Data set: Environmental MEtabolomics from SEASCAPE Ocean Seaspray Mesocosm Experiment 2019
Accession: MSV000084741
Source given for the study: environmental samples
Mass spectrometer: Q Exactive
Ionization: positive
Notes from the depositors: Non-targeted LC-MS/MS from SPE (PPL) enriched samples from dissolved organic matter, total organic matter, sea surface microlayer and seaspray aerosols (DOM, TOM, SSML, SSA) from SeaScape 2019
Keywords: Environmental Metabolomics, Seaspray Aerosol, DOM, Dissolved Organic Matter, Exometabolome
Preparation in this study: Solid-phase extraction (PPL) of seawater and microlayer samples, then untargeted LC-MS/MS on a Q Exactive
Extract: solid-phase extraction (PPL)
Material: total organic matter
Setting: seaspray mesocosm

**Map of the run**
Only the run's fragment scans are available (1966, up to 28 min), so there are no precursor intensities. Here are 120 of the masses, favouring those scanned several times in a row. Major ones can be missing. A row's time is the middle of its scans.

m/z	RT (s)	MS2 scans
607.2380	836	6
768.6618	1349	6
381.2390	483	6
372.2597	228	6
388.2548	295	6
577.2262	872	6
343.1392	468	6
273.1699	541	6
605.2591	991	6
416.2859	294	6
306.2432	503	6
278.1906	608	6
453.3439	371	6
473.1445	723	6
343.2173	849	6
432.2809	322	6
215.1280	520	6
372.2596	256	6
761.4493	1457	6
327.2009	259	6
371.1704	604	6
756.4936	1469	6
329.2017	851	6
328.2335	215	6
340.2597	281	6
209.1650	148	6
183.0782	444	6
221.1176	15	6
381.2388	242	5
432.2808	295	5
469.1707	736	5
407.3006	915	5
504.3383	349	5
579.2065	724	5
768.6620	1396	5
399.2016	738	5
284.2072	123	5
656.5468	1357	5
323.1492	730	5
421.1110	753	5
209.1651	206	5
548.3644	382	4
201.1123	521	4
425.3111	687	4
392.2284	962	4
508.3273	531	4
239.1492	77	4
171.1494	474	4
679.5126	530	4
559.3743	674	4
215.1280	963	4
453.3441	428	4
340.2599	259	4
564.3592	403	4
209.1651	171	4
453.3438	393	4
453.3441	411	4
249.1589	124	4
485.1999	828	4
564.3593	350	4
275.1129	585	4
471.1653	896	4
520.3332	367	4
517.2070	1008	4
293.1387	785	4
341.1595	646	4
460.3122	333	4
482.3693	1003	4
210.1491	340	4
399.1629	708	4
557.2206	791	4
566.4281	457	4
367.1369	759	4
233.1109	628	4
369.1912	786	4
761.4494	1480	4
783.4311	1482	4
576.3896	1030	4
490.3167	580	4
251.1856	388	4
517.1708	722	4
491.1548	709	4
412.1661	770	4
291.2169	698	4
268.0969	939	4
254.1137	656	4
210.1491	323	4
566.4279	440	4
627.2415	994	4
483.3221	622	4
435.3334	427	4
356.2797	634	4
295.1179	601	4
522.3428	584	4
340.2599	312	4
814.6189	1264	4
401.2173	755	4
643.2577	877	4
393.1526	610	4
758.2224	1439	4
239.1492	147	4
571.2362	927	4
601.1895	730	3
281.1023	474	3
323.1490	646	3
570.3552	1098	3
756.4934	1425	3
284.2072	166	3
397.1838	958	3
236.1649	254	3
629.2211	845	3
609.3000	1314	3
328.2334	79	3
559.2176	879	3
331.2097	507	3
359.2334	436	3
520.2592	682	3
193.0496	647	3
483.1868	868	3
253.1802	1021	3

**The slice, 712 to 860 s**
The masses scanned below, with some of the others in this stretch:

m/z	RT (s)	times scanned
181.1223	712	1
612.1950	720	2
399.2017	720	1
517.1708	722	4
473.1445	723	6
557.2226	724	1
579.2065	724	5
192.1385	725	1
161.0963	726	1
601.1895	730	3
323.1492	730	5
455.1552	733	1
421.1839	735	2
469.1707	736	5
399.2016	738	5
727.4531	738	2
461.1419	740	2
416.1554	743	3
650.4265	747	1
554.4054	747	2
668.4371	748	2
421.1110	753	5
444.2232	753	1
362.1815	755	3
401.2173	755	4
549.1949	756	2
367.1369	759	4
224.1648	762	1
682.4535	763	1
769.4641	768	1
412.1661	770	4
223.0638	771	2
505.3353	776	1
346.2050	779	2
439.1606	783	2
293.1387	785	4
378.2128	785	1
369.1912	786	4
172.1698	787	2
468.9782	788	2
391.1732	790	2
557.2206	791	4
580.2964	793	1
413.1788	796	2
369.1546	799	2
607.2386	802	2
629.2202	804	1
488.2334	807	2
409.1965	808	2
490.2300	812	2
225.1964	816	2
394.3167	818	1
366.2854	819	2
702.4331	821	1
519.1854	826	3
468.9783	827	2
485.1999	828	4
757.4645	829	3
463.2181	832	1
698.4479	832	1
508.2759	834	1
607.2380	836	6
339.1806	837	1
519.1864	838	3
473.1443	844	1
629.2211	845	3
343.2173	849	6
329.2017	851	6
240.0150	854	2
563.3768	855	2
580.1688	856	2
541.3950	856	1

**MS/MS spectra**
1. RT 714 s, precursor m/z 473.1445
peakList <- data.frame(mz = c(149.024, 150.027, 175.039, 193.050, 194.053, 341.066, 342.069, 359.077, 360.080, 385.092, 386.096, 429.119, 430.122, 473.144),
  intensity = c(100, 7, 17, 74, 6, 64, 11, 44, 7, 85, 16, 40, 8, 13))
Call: Tentatively O=C1OCCOCCOC(=O)c2cccc(c2)C(=O)OCCOCCOC(=O)c2cccc1c2 or a related isomer (C24H24O10, [M+H]+). (p = 0.52). Class: Carboxylic acids and derivatives.
Annotated peaks: m/z 473.144 precursor; m/z 429.119 C22H21O9+ (C2H4O lost); m/z 385.092 C20H17O8+ (C4H8O2 lost); m/z 359.077 C18H15O8+; m/z 341.066 C18H13O7+; m/z 193.050 C10H9O4+; m/z 175.039 C10H7O3+; m/z 149.024 C8H5O3+

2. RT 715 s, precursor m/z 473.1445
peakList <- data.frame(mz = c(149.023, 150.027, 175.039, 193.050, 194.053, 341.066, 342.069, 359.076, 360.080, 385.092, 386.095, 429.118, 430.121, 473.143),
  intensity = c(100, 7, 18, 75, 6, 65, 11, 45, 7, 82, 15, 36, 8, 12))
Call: Tentatively O=C1OCCOCCOC(=O)c2cccc(c2)C(=O)OCCOCCOC(=O)c2cccc1c2 or a related isomer (C24H24O10, [M+H]+). (p = 0.52). Class: Carboxylic acids and derivatives.
Annotated peaks: m/z 473.143 precursor; m/z 429.118 C22H21O9+ (C2H4O lost); m/z 385.092 C20H17O8+ (C4H8O2 lost); m/z 359.076 C18H15O8+; m/z 341.066 C18H13O7+; m/z 193.050 C10H9O4+; m/z 175.039 C10H7O3+; m/z 149.023 C8H5O3+

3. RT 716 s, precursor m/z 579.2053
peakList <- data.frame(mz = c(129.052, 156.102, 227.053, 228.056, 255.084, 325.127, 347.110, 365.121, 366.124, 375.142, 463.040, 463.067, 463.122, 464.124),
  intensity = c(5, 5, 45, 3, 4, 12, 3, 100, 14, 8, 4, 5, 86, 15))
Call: Ion C26H36NaO13+, likely [M+Na]+ of C26H36O13; structure open. (p = 0.96).
Annotated peaks: m/z 463.122 C20H24NaO11+; m/z 375.142 C18H24NaO7+; m/z 365.121 C16H22NaO8+; m/z 325.127 C14H22NaO7+; m/z 255.084 C10H16NaO6+; m/z 227.053 C8H12NaO6+; m/z 129.052 C4H10NaO3+

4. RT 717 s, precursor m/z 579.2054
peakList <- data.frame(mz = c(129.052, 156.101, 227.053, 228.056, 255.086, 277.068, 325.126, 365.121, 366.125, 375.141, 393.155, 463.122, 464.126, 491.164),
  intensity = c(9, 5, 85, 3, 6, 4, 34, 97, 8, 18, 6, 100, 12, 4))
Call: Ion C26H36NaO13+, likely [M+Na]+ of C26H36O13; structure open. (p = 0.97).
Annotated peaks: m/z 463.122 C20H24NaO11+; m/z 393.155 C20H25O8+; m/z 375.141 C18H24NaO7+; m/z 365.121 C16H22NaO8+; m/z 325.126 C14H22NaO7+; m/z 255.086 C12H15O6+; m/z 227.053 C8H12NaO6+; m/z 129.052 C4H10NaO3+

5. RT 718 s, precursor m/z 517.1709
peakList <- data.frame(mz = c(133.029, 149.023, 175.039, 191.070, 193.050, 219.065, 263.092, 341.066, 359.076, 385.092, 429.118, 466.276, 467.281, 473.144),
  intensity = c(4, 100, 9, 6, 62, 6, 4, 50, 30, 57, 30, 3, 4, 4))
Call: Ion formula C26H29O11+; adduct and structure open. (p = 0.95). Class: Carboxylic acids and derivatives.
Annotated peaks: m/z 429.118 C22H21O9+ (C4H8O2 lost); m/z 385.092 C20H17O8+; m/z 359.076 C18H15O8+; m/z 341.066 C18H13O7+; m/z 219.065 C12H11O4+; m/z 193.050 C10H9O4+; m/z 191.070 C11H11O3+; m/z 175.039 C10H7O3+; m/z 149.023 C8H5O3+; m/z 133.029 C8H5O2+

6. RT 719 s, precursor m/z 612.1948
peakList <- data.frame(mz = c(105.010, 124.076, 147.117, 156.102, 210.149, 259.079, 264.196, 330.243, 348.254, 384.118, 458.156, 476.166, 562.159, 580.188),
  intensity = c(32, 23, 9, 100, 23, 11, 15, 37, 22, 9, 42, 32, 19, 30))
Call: Fragments with one fitting formula: 156.102 C8H14NO2+, 147.117 C11H15+, 124.076 C7H10NO+. Formula: undetermined. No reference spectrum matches.

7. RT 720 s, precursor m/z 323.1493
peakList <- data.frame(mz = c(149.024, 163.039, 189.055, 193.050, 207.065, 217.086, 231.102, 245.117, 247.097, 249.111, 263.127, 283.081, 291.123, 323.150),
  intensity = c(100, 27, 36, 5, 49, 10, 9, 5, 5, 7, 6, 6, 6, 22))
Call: Ion C17H23O6+, likely [M+H]+ of C17H22O6; structure open. (p = 0.93).
Annotated peaks: m/z 323.150 precursor; m/z 291.123 C16H19O5+ (CH4O lost); m/z 263.127 C15H19O4+ (C2H4O2 lost); m/z 247.097 C14H15O4+ (C3H8O2 lost); m/z 245.117 C15H17O3+ (C2H6O3 lost); m/z 231.102 C14H15O3+ (C3H8O3 lost); m/z 217.086 C13H13O3+; m/z 207.065 C11H11O4+; m/z 193.050 C10H9O4+; m/z 189.055 C11H9O3+; m/z 163.039 C9H7O3+; m/z 149.024 C8H5O3+

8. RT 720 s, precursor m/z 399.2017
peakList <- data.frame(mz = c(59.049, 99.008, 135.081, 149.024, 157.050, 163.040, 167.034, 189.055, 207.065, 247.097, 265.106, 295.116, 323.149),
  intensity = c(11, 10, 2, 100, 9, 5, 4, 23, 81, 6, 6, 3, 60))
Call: Ion C20H31O8+, likely [M+H]+ of C20H30O8; structure open. (p = 0.92). Class: Benzene and substituted derivatives.
Annotated peaks: m/z 323.149 C17H23O6+ (C3H8O2 lost); m/z 265.106 C14H17O5+; m/z 207.065 C11H11O4+; m/z 189.055 C11H9O3+; m/z 163.040 C9H7O3+; m/z 157.050 C7H9O4+; m/z 149.024 C8H5O3+; m/z 99.008 C4H3O3+; m/z 59.049 C3H7O+
Chance of each structure for C20H30O8 [M+H]+: bis[2-(2-hydroxypropoxy)propyl] benzene-1,4-dicarboxylate, CC(O)COC(C)COC(=O)c1ccc(C(=O)OCC(C)OCC(C)O)cc1, p=21%; CC(O)COCC(C)OC(=O)c1ccc(C(=O)OC(C)COCC(C)O)cc1, p=8%; bis[3-(3-hydroxypropoxy)propyl] benzene-1,4-dicarboxylate, O=C(OCCCOCCCO)c1ccc(C(=O)OCCCOCCCO)cc1, p=6%; bis[3-(3-hydroxypropoxy)propyl] benzene-1,3-dicarboxylate, O=C(OCCCOCCCO)c1cccc(C(=O)OCCCOCCCO)c1, p=5%; not listed, p=60%

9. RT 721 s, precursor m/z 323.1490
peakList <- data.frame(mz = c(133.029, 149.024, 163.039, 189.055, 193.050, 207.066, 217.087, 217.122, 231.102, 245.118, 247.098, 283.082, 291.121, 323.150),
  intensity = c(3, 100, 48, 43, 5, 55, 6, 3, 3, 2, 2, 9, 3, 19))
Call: Ion formula C17H23O6+; adduct and structure open. (p = 0.93). Class: Benzene and substituted derivatives.
Annotated peaks: m/z 323.150 precursor; m/z 217.087 C13H13O3+; m/z 207.066 C11H11O4+; m/z 193.050 C10H9O4+; m/z 189.055 C11H9O3+; m/z 163.039 C9H7O3+; m/z 149.024 C8H5O3+

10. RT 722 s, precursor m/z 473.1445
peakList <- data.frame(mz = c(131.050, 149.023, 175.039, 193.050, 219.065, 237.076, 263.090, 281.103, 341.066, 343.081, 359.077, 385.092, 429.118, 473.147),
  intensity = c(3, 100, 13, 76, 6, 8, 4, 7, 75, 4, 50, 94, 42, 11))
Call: Ion formula C24H25O10+; adduct and structure open. (p = 0.96). Class: Carboxylic acids and derivatives.
Annotated peaks: m/z 473.147 precursor; m/z 429.118 C22H21O9+ (C2H4O lost); m/z 385.092 C20H17O8+ (C4H8O2 lost); m/z 359.077 C18H15O8+; m/z 341.066 C18H13O7+; m/z 281.103 C14H17O6+; m/z 237.076 C12H13O5+; m/z 219.065 C12H11O4+; m/z 193.050 C10H9O4+; m/z 175.039 C10H7O3+; m/z 149.023 C8H5O3+

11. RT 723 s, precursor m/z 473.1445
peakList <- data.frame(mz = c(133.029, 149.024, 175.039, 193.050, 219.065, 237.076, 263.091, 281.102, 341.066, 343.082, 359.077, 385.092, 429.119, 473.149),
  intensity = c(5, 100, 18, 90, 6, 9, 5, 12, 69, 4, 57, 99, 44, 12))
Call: Ion formula C24H25O10+; adduct and structure open. (p = 0.96). Class: Carboxylic acids and derivatives.
Annotated peaks: m/z 473.149 precursor; m/z 429.119 C22H21O9+ (C2H4O lost); m/z 385.092 C20H17O8+ (C4H8O2 lost); m/z 359.077 C18H15O8+; m/z 343.082 C18H15O7+; m/z 341.066 C18H13O7+; m/z 281.102 C14H17O6+; m/z 263.091 C14H15O5+; m/z 237.076 C12H13O5+; m/z 219.065 C12H11O4+; m/z 193.050 C10H9O4+; m/z 175.039 C10H7O3+; m/z 149.024 C8H5O3+; m/z 133.029 C8H5O2+

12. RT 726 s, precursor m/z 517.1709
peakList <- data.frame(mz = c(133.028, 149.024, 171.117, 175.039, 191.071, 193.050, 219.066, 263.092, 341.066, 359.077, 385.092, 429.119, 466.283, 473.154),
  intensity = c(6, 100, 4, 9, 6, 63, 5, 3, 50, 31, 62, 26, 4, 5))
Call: Ion formula C26H29O11+; adduct and structure open. (p = 0.95). Class: Carboxylic acids and derivatives.
Annotated peaks: m/z 429.119 C22H21O9+ (C4H8O2 lost); m/z 385.092 C20H17O8+; m/z 359.077 C18H15O8+; m/z 341.066 C18H13O7+; m/z 219.066 C12H11O4+; m/z 193.050 C10H9O4+; m/z 191.071 C11H11O3+; m/z 175.039 C10H7O3+; m/z 171.117 C13H15+; m/z 149.024 C8H5O3+; m/z 133.028 C8H5O2+

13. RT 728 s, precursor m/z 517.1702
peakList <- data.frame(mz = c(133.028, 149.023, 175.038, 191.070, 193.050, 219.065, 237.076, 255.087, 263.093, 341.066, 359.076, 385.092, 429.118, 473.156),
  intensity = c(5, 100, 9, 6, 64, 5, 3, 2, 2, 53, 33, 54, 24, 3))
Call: Ion C26H29O11+, likely [M+H]+ of C26H28O11; structure open. (p = 0.90). Class: Carboxylic acids and derivatives.
Annotated peaks: m/z 429.118 C22H21O9+ (C4H8O2 lost); m/z 385.092 C20H17O8+; m/z 359.076 C18H15O8+; m/z 341.066 C18H13O7+; m/z 219.065 C12H11O4+; m/z 193.050 C10H9O4+; m/z 191.070 C11H11O3+; m/z 175.038 C10H7O3+; m/z 149.023 C8H5O3+; m/z 133.028 C8H5O2+
Chance of each structure for C26H28O11 [M+H]+: O=C1OCCOCCOCCOC(=O)c2ccc(cc2)C(=O)OCCOCCOC(=O)c2ccc1cc2 (in silico), p=9%; O=C1OCCOCCOCCOCCOC(=O)c2ccc(cc2)C(=O)OCCOC(=O)c2ccc1cc2 (in silico), p=3%; not listed, p=88%

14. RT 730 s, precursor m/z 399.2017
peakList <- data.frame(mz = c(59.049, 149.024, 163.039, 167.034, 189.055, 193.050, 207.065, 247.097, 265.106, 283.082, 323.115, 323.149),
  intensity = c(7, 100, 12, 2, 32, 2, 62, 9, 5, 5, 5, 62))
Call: Ion C20H31O8+, likely [M+H]+ of C20H30O8; structure open. (p = 0.94). Class: Benzene and substituted derivatives.
Annotated peaks: m/z 323.149 C17H23O6+ (C3H8O2 lost); m/z 283.082 C13H15O7+; m/z 265.106 C14H17O5+; m/z 207.065 C11H11O4+; m/z 189.055 C11H9O3+; m/z 163.039 C9H7O3+; m/z 149.024 C8H5O3+; m/z 59.049 C3H7O+
Chance of each structure for C20H30O8 [M+H]+: bis[2-(2-hydroxypropoxy)propyl] benzene-1,4-dicarboxylate, CC(O)COC(C)COC(=O)c1ccc(C(=O)OCC(C)OCC(C)O)cc1, p=21%; CC(O)COCC(C)OC(=O)c1ccc(C(=O)OC(C)COCC(C)O)cc1, p=8%; bis[3-(3-hydroxypropoxy)propyl] benzene-1,4-dicarboxylate, O=C(OCCCOCCCO)c1ccc(C(=O)OCCCOCCCO)cc1, p=6%; bis[3-(3-hydroxypropoxy)propyl] benzene-1,3-dicarboxylate, O=C(OCCCOCCCO)c1cccc(C(=O)OCCCOCCCO)c1, p=5%; not listed, p=60%

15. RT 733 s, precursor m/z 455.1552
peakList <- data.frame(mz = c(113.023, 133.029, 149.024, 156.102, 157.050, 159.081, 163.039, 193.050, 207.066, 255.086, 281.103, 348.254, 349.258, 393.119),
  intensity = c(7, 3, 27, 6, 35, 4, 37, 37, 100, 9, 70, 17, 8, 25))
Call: Ion C21H27O11+, likely [M+H]+ of C21H26O11; structure open. (p = 0.70).
Annotated peaks: m/z 393.119 C19H21O9+ (C2H6O2 lost); m/z 281.103 C14H17O6+; m/z 255.086 C12H15O6+; m/z 207.066 C11H11O4+; m/z 193.050 C10H9O4+; m/z 163.039 C9H7O3+; m/z 157.050 C7H9O4+; m/z 149.024 C8H5O3+; m/z 113.023 C5H5O3+

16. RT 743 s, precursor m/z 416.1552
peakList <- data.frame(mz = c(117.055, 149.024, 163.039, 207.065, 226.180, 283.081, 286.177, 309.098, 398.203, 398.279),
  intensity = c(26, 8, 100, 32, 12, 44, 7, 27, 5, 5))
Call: Ion C18H26NO10+, likely [M+NH4]+ of C18H22O10; structure open. (p = 0.98).
Annotated peaks: m/z 309.098 C15H17O7+; m/z 283.081 C13H15O7+; m/z 207.065 C11H11O4+; m/z 163.039 C9H7O3+; m/z 149.024 C8H5O3+; m/z 117.055 C5H9O3+

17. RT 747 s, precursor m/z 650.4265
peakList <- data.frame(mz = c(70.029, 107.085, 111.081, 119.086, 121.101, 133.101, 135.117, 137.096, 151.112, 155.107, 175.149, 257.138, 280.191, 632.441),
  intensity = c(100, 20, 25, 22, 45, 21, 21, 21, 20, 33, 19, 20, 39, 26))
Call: Ion formula C36H60NO9+; adduct and structure open. (p = 0.93).
Annotated peaks: m/z 280.191 C16H26NO3+; m/z 257.138 C13H21O5+; m/z 175.149 C13H19+; m/z 155.107 C9H15O2+; m/z 151.112 C10H15O+; m/z 137.096 C9H13O+; m/z 135.117 C10H15+; m/z 133.101 C10H13+; m/z 121.101 C9H13+; m/z 119.086 C9H11+; m/z 111.081 C7H11O+; m/z 107.085 C8H11+; m/z 70.029 C3H4NO+

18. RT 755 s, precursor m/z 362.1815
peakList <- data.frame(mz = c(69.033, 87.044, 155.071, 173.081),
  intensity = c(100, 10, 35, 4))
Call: Ion C16H28NO8+, likely [M+NH4]+ of C16H24O8; structure open. (p = 0.99).
Annotated peaks: m/z 173.081 C8H13O4+; m/z 155.071 C8H11O3+; m/z 87.044 C4H7O2+; m/z 69.033 C4H5O+
Chance of each structure for C16H24O8 [M+NH4]+: CC1CC(=O)OC(C)CC(=O)OC(C)CC(=O)OC(C)CC(=O)O1, p=48%; CC=CC(=O)OC(C)CC(=O)OC(C)CC(=O)OC(C)CC(=O)O (in silico), p=3%; not listed, p=49%

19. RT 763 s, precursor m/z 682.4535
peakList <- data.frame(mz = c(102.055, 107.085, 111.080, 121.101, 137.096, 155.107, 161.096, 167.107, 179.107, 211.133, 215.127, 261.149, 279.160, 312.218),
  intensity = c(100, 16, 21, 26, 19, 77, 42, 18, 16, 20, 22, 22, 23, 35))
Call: Ion formula probably C37H64NO10+. (p = 0.82).
Annotated peaks: m/z 312.218 C17H30NO4+; m/z 261.149 C16H21O3+; m/z 215.127 C11H19O4+; m/z 211.133 C12H19O3+; m/z 179.107 C11H15O2+; m/z 167.107 C10H15O2+; m/z 161.096 C11H13O+; m/z 155.107 C9H15O2+; m/z 137.096 C9H13O+; m/z 121.101 C9H13+; m/z 111.080 C7H11O+; m/z 107.085 C8H11+; m/z 102.055 C4H8NO2+

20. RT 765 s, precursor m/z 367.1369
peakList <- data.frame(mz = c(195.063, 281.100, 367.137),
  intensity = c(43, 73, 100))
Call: Comes out with scan 18, and together they fit one molecule, C16H24O8, as [M+NH4]+ there and [M+Na]+ here. The ion is then C16H24NaO8+.
Annotated peaks: m/z 367.137 precursor; m/z 281.100 C12H18NaO6+ (C4H6O2 lost); m/z 195.063 C8H12NaO4+

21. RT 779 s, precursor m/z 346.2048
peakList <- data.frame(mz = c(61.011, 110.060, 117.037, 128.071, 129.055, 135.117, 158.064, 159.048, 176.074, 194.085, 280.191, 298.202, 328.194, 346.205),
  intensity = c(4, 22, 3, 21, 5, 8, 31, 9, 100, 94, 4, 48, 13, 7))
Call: Ion formula probably C17H32NO4S+. (p = 0.87).
Annotated peaks: m/z 346.205 precursor; m/z 328.194 C17H30NO3S+ (H2O lost); m/z 298.202 C16H28NO4+ (CH4S lost); m/z 280.191 C16H26NO3+; m/z 194.085 C7H16NO3S+; m/z 176.074 C7H14NO2S+; m/z 159.048 C7H11O2S+; m/z 158.064 C7H12NOS+; m/z 135.117 C10H15+; m/z 129.055 C6H9O3+; m/z 128.071 C6H10NO2+; m/z 110.060 C6H8NO+

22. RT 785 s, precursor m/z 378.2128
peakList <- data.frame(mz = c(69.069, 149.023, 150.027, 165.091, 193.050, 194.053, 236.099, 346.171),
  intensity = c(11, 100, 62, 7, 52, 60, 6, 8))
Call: Fragments with one fitting formula: 165.091 C10H13O2+, 69.069 C5H9+. Formula: undetermined. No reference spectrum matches.

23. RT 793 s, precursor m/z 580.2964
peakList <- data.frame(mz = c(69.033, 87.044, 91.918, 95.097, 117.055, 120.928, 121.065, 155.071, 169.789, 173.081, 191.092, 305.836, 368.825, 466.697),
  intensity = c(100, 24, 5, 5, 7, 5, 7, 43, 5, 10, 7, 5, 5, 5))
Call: Ion C26H46NO13+, likely [M+NH4]+ of C26H42O13; structure open. (p = 0.87). Class: Carboxylic acids and derivatives.
Annotated peaks: m/z 191.092 C8H15O5+; m/z 173.081 C8H13O4+; m/z 155.071 C8H11O3+; m/z 121.065 C8H9O+; m/z 117.055 C5H9O3+; m/z 87.044 C4H7O2+; m/z 69.033 C4H5O+
Chance of each structure for C26H42O13 [M+NH4]+: CCOC(=O)CC(C)OC(=O)CC(C)OC(=O)CC(C)OC(=O)CC(C)OC(=O)CC(C)OC(=O)CC(C)O (in silico), p=21%; not listed, p=79%

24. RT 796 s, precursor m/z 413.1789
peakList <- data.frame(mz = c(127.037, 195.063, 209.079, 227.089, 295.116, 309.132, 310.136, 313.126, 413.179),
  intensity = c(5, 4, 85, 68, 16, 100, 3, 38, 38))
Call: Ion C18H30NaO9+, likely [M+Na]+ of C18H30O9; structure open. (p = 0.97).
Annotated peaks: m/z 413.179 precursor; m/z 313.126 C13H22NaO7+; m/z 309.132 C14H22NaO6+; m/z 295.116 C13H20NaO6+; m/z 227.089 C9H16NaO5+; m/z 209.079 C9H14NaO4+; m/z 127.037 C4H8NaO3+
Chance of each structure for C18H30O9 [M+Na]+: CCOC(=O)CC(C)OC(=O)CC(C)OC(=O)CC(C)OC(=O)CC(C)O (in silico), p=19%; not listed, p=81%

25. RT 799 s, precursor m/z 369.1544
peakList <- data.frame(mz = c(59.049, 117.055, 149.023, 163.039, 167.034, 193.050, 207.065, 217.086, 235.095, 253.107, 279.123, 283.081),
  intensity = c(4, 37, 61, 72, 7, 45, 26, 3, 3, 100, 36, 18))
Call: Ion C18H25O8+, likely [M+H]+ of C18H24O8; structure open. (p = 0.92). Class: Benzene and substituted derivatives.
Annotated peaks: m/z 283.081 C13H15O7+ (C5H10O lost); m/z 279.123 C15H19O5+ (C3H6O3 lost); m/z 253.107 C13H17O5+; m/z 207.065 C11H11O4+; m/z 193.050 C10H9O4+; m/z 167.034 C8H7O4+; m/z 163.039 C9H7O3+; m/z 149.023 C8H5O3+; m/z 117.055 C5H9O3+; m/z 59.049 C3H7O+

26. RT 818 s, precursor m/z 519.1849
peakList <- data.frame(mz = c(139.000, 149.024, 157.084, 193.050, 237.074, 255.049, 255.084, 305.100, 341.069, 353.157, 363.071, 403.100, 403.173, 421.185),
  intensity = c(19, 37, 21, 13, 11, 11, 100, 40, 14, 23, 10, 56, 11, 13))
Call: Ion C24H32NaO11+, likely [M+Na]+ of C24H32O11; structure open. (p = 0.91). Class: Carboxylic acids and derivatives.
Annotated peaks: m/z 421.185 C22H29O8+ (C2H3NaO3 lost); m/z 403.173 C20H28NaO7+; m/z 403.100 C18H20NaO9+; m/z 363.071 C17H15O9+; m/z 353.157 C16H26NaO7+; m/z 305.100 C14H18NaO6+; m/z 255.084 C10H16NaO6+; m/z 255.049 C11H11O7+; m/z 237.074 C10H14NaO5+; m/z 193.050 C10H9O4+; m/z 157.084 C6H14NaO3+; m/z 149.024 C8H5O3+; m/z 139.000 C4H4NaO4+

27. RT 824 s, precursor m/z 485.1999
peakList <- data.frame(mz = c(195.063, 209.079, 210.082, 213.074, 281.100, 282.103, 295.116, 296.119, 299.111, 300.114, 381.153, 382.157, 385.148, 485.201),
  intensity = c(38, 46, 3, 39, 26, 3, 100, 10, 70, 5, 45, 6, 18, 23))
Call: Ion C21H34NaO11+, likely [M+Na]+ of C21H34O11; structure open. (p = 1.00). Class: Carboxylic acids and derivatives.
Annotated peaks: m/z 485.201 precursor; m/z 385.148 C16H26NaO9+; m/z 381.153 C17H26NaO8+; m/z 299.111 C12H20NaO7+; m/z 295.116 C13H20NaO6+; m/z 281.100 C12H18NaO6+; m/z 213.074 C8H14NaO5+; m/z 209.079 C9H14NaO4+; m/z 195.063 C8H12NaO4+
Chance of each structure for C21H34O11 [M+Na]+: COC(=O)CC(C)OC(=O)CC(C)OC(=O)CC(C)OC(=O)CC(C)OC(=O)CC(C)O (in silico), p=23%; not listed, p=77%

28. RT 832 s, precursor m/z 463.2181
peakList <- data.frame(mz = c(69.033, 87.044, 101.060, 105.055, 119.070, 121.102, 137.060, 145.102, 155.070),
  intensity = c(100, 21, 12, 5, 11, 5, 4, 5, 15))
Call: Elutes with scan 27, and together they fit one molecule, C21H34O11, as [M+Na]+ there and [M+H]+ here. The ion is then C21H35O11+.
Annotated peaks: m/z 155.070 C8H11O3+; m/z 145.102 C11H13+; m/z 137.060 C8H9O2+; m/z 121.102 C9H13+; m/z 119.070 C5H11O3+; m/z 105.055 C4H9O3+; m/z 101.060 C5H9O2+; m/z 87.044 C4H7O2+; m/z 69.033 C4H5O+

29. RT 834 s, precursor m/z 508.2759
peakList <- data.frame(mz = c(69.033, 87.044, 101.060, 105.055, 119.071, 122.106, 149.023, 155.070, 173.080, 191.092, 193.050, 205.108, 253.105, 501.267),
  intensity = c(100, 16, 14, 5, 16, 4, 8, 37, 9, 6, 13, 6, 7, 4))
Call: Ion C23H42NO11+, likely [M+NH4]+ of C23H38O11; structure open. (p = 0.76). Class: Carboxylic acids and derivatives.
Annotated peaks: m/z 205.108 C9H17O5+; m/z 193.050 C10H9O4+; m/z 191.092 C8H15O5+; m/z 173.080 C8H13O4+; m/z 155.070 C8H11O3+; m/z 149.023 C8H5O3+; m/z 119.071 C5H11O3+; m/z 105.055 C4H9O3+; m/z 101.060 C5H9O2+; m/z 87.044 C4H7O2+; m/z 69.033 C4H5O+
Chance of each structure for C23H38O11 [M+NH4]+: CCOC(=O)CC(C)OC(=O)CC(C)OC(=O)CC(C)OC(=O)CC(C)OC(=O)CC(C)OC (in silico), p=12%; CC(O)CC(=O)OC(C)CC(=O)OC(C)CC(=O)OC(C)CC(=O)OC(C)CC(=O)OC(C)C (in silico), p=7%; not listed, p=81%

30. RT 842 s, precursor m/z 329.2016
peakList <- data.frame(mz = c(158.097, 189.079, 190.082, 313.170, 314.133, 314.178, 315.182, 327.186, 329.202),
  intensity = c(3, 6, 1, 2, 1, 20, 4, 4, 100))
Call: Ion formula probably C23H25N2+. (p = 0.87).
Annotated peaks: m/z 329.202 precursor; m/z 314.178 C22H22N2+•; m/z 313.170 C22H21N2+ (CH4 lost); m/z 158.097 C11H12N+

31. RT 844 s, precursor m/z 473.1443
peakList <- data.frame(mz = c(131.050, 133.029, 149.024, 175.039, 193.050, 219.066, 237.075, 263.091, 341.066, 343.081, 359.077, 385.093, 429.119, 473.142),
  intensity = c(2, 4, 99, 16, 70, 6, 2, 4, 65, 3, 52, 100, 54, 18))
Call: Ion formula C24H25O10+; adduct and structure open. (p = 0.96). Class: Carboxylic acids and derivatives.
Annotated peaks: m/z 473.142 precursor; m/z 429.119 C22H21O9+ (C2H4O lost); m/z 385.093 C20H17O8+ (C4H8O2 lost); m/z 359.077 C18H15O8+; m/z 341.066 C18H13O7+; m/z 263.091 C14H15O5+; m/z 219.066 C12H11O4+; m/z 193.050 C10H9O4+; m/z 175.039 C10H7O3+; m/z 149.024 C8H5O3+

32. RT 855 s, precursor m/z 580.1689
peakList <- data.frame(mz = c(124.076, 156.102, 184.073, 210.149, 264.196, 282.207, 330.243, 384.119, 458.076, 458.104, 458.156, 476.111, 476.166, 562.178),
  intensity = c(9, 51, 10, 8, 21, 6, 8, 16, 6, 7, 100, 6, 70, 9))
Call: Fragments with one fitting formula: 156.102 C8H14NO2+, 124.076 C7H10NO+. Formula: undetermined. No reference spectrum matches.

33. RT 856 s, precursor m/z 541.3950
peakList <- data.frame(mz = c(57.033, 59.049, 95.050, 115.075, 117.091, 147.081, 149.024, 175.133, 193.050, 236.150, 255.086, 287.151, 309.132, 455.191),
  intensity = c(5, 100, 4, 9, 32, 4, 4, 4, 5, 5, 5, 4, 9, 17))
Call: Ion C27H57O10+, likely [M+H]+ of C27H56O10; structure open. (p = 0.94). Class: Organooxygen compounds.
Annotated peaks: m/z 193.050 C10H9O4+; m/z 149.024 C8H5O3+; m/z 117.091 C6H13O2+; m/z 115.075 C6H11O2+; m/z 95.050 C6H7O+; m/z 59.049 C3H7O+; m/z 57.033 C3H5O+
Chance of each structure for C27H56O10 [M+H]+: PPG (9), CC(O)COC(C)COC(C)COC(C)COC(C)COC(C)COC(C)COC(C)COC(C)CO, p=29%; not listed, p=71%

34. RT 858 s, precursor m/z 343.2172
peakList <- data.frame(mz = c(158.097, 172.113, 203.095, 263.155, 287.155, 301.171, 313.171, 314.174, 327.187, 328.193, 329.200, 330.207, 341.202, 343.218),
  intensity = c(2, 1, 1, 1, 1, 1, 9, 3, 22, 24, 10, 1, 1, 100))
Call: Ion formula C24H27N2+; adduct and structure open. (p = 0.99).
Annotated peaks: m/z 343.218 precursor; m/z 328.193 C23H24N2+•; m/z 327.187 C23H23N2+ (CH4 lost); m/z 313.171 C22H21N2+ (C2H6 lost); m/z 263.155 C18H19N2+ (C6H8 lost); m/z 158.097 C11H12N+
Chance of each structure for C24H26N2 [M+H]+: CC1=CC(C)(C)Nc2ccc(Cc3ccc4nc(C)cc(C)c4c3)cc21, p=36%; not listed, p=64%

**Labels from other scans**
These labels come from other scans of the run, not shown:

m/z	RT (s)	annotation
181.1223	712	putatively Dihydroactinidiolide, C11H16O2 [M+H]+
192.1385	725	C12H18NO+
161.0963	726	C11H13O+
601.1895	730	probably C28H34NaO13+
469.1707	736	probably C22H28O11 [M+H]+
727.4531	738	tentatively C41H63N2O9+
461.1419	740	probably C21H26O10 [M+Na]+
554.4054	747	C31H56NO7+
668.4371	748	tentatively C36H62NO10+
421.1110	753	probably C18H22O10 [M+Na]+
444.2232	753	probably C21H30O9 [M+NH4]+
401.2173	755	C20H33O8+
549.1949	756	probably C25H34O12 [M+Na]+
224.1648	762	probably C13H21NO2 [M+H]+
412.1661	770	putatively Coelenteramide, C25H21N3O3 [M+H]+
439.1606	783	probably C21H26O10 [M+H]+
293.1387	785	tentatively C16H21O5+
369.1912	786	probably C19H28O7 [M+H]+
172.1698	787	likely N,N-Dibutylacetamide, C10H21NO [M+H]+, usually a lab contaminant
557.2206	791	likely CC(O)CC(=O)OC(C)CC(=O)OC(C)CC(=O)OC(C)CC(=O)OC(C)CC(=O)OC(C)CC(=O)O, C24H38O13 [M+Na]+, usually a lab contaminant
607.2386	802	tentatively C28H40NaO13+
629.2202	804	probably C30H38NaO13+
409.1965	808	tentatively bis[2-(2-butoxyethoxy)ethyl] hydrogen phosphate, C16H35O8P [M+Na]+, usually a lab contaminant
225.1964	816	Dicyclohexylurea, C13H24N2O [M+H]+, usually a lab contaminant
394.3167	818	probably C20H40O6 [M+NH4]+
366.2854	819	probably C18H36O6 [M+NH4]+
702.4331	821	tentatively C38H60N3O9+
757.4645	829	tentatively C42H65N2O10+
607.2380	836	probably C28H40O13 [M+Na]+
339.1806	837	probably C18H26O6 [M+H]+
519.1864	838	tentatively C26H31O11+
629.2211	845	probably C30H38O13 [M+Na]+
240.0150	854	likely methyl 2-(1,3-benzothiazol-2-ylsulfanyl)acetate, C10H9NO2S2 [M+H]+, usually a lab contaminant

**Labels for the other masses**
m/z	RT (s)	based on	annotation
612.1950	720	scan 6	unassigned
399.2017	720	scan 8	probably C20H30O8 [M+H]+
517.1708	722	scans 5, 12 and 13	probably C26H28O11 [M+H]+
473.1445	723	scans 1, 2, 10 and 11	tentatively O=C1OCCOCCOC(=O)c2cccc(c2)C(=O)OCCOCCOC(=O)c2cccc1c2 or an isomer, C24H24O10 [M+H]+, usually a lab contaminant
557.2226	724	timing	probably [M+H]+ of the molecule that gives 579.2065 (C26H36O13)
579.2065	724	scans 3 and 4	probably C26H36O13 [M+Na]+
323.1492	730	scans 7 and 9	probably C17H22O6 [M+H]+
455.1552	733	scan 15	probably C21H26O11 [M+H]+
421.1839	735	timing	probably [M+Na]+ of the molecule that gives 399.2016 (C20H30O8)
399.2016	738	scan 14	probably C20H30O8 [M+H]+
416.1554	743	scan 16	probably C18H22O10 [M+NH4]+
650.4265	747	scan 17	C36H60NO9+
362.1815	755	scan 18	probably C16H24O8 [M+NH4]+
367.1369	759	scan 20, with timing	probably [M+Na]+ of the molecule that gives 362.1815 (C16H24O8)
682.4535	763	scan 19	tentatively C37H64NO10+
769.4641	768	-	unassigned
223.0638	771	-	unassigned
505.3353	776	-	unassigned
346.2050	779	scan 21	tentatively C17H32NO4S+
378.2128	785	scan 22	unassigned
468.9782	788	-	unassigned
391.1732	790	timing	probably [M+Na]+ of the molecule that gives 369.1912 (C19H28O7)
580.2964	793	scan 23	probably C26H42O13 [M+NH4]+
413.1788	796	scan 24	probably C18H30O9 [M+Na]+
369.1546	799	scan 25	probably C18H24O8 [M+H]+
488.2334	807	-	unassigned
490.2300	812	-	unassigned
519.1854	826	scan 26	probably C24H32O11 [M+Na]+
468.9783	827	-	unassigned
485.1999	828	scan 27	probably C21H34O11 [M+Na]+
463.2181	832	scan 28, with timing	probably [M+H]+ of the molecule that gives 485.1999 (C21H34O11)
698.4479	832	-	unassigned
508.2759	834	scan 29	probably C23H38O11 [M+NH4]+
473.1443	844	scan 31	C24H25O10+
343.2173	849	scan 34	C24H27N2+
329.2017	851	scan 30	tentatively C23H25N2+
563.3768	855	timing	probably [M+Na]+ of the molecule that gives 541.3950 (C27H56O10)
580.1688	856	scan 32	unassigned
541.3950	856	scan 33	probably C27H56O10 [M+H]+

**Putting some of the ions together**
- At 724 s, 2 masses probably come from one molecule, C26H36O13: 579.2065 [M+Na]+ and 557.2226 [M+H]+.
- At 738 s, 2 masses probably come from one molecule, C20H30O8: 399.2016 [M+H]+ and 421.1839 [M+Na]+.
- At 755 s, 2 masses probably come from one molecule, C16H24O8: 362.1815 [M+NH4]+ and 367.1369 [M+Na]+.
- At 786 s, 2 masses probably come from one molecule, C19H28O7: 369.1912 [M+H]+ and 391.1732 [M+Na]+.
- At 828 s, 2 masses probably come from one molecule, C21H34O11: 485.1999 [M+Na]+ and 463.2181 [M+H]+.
- At 856 s, 2 masses probably come from one molecule, C27H56O10: 541.3950 [M+H]+ and 563.3768 [M+Na]+.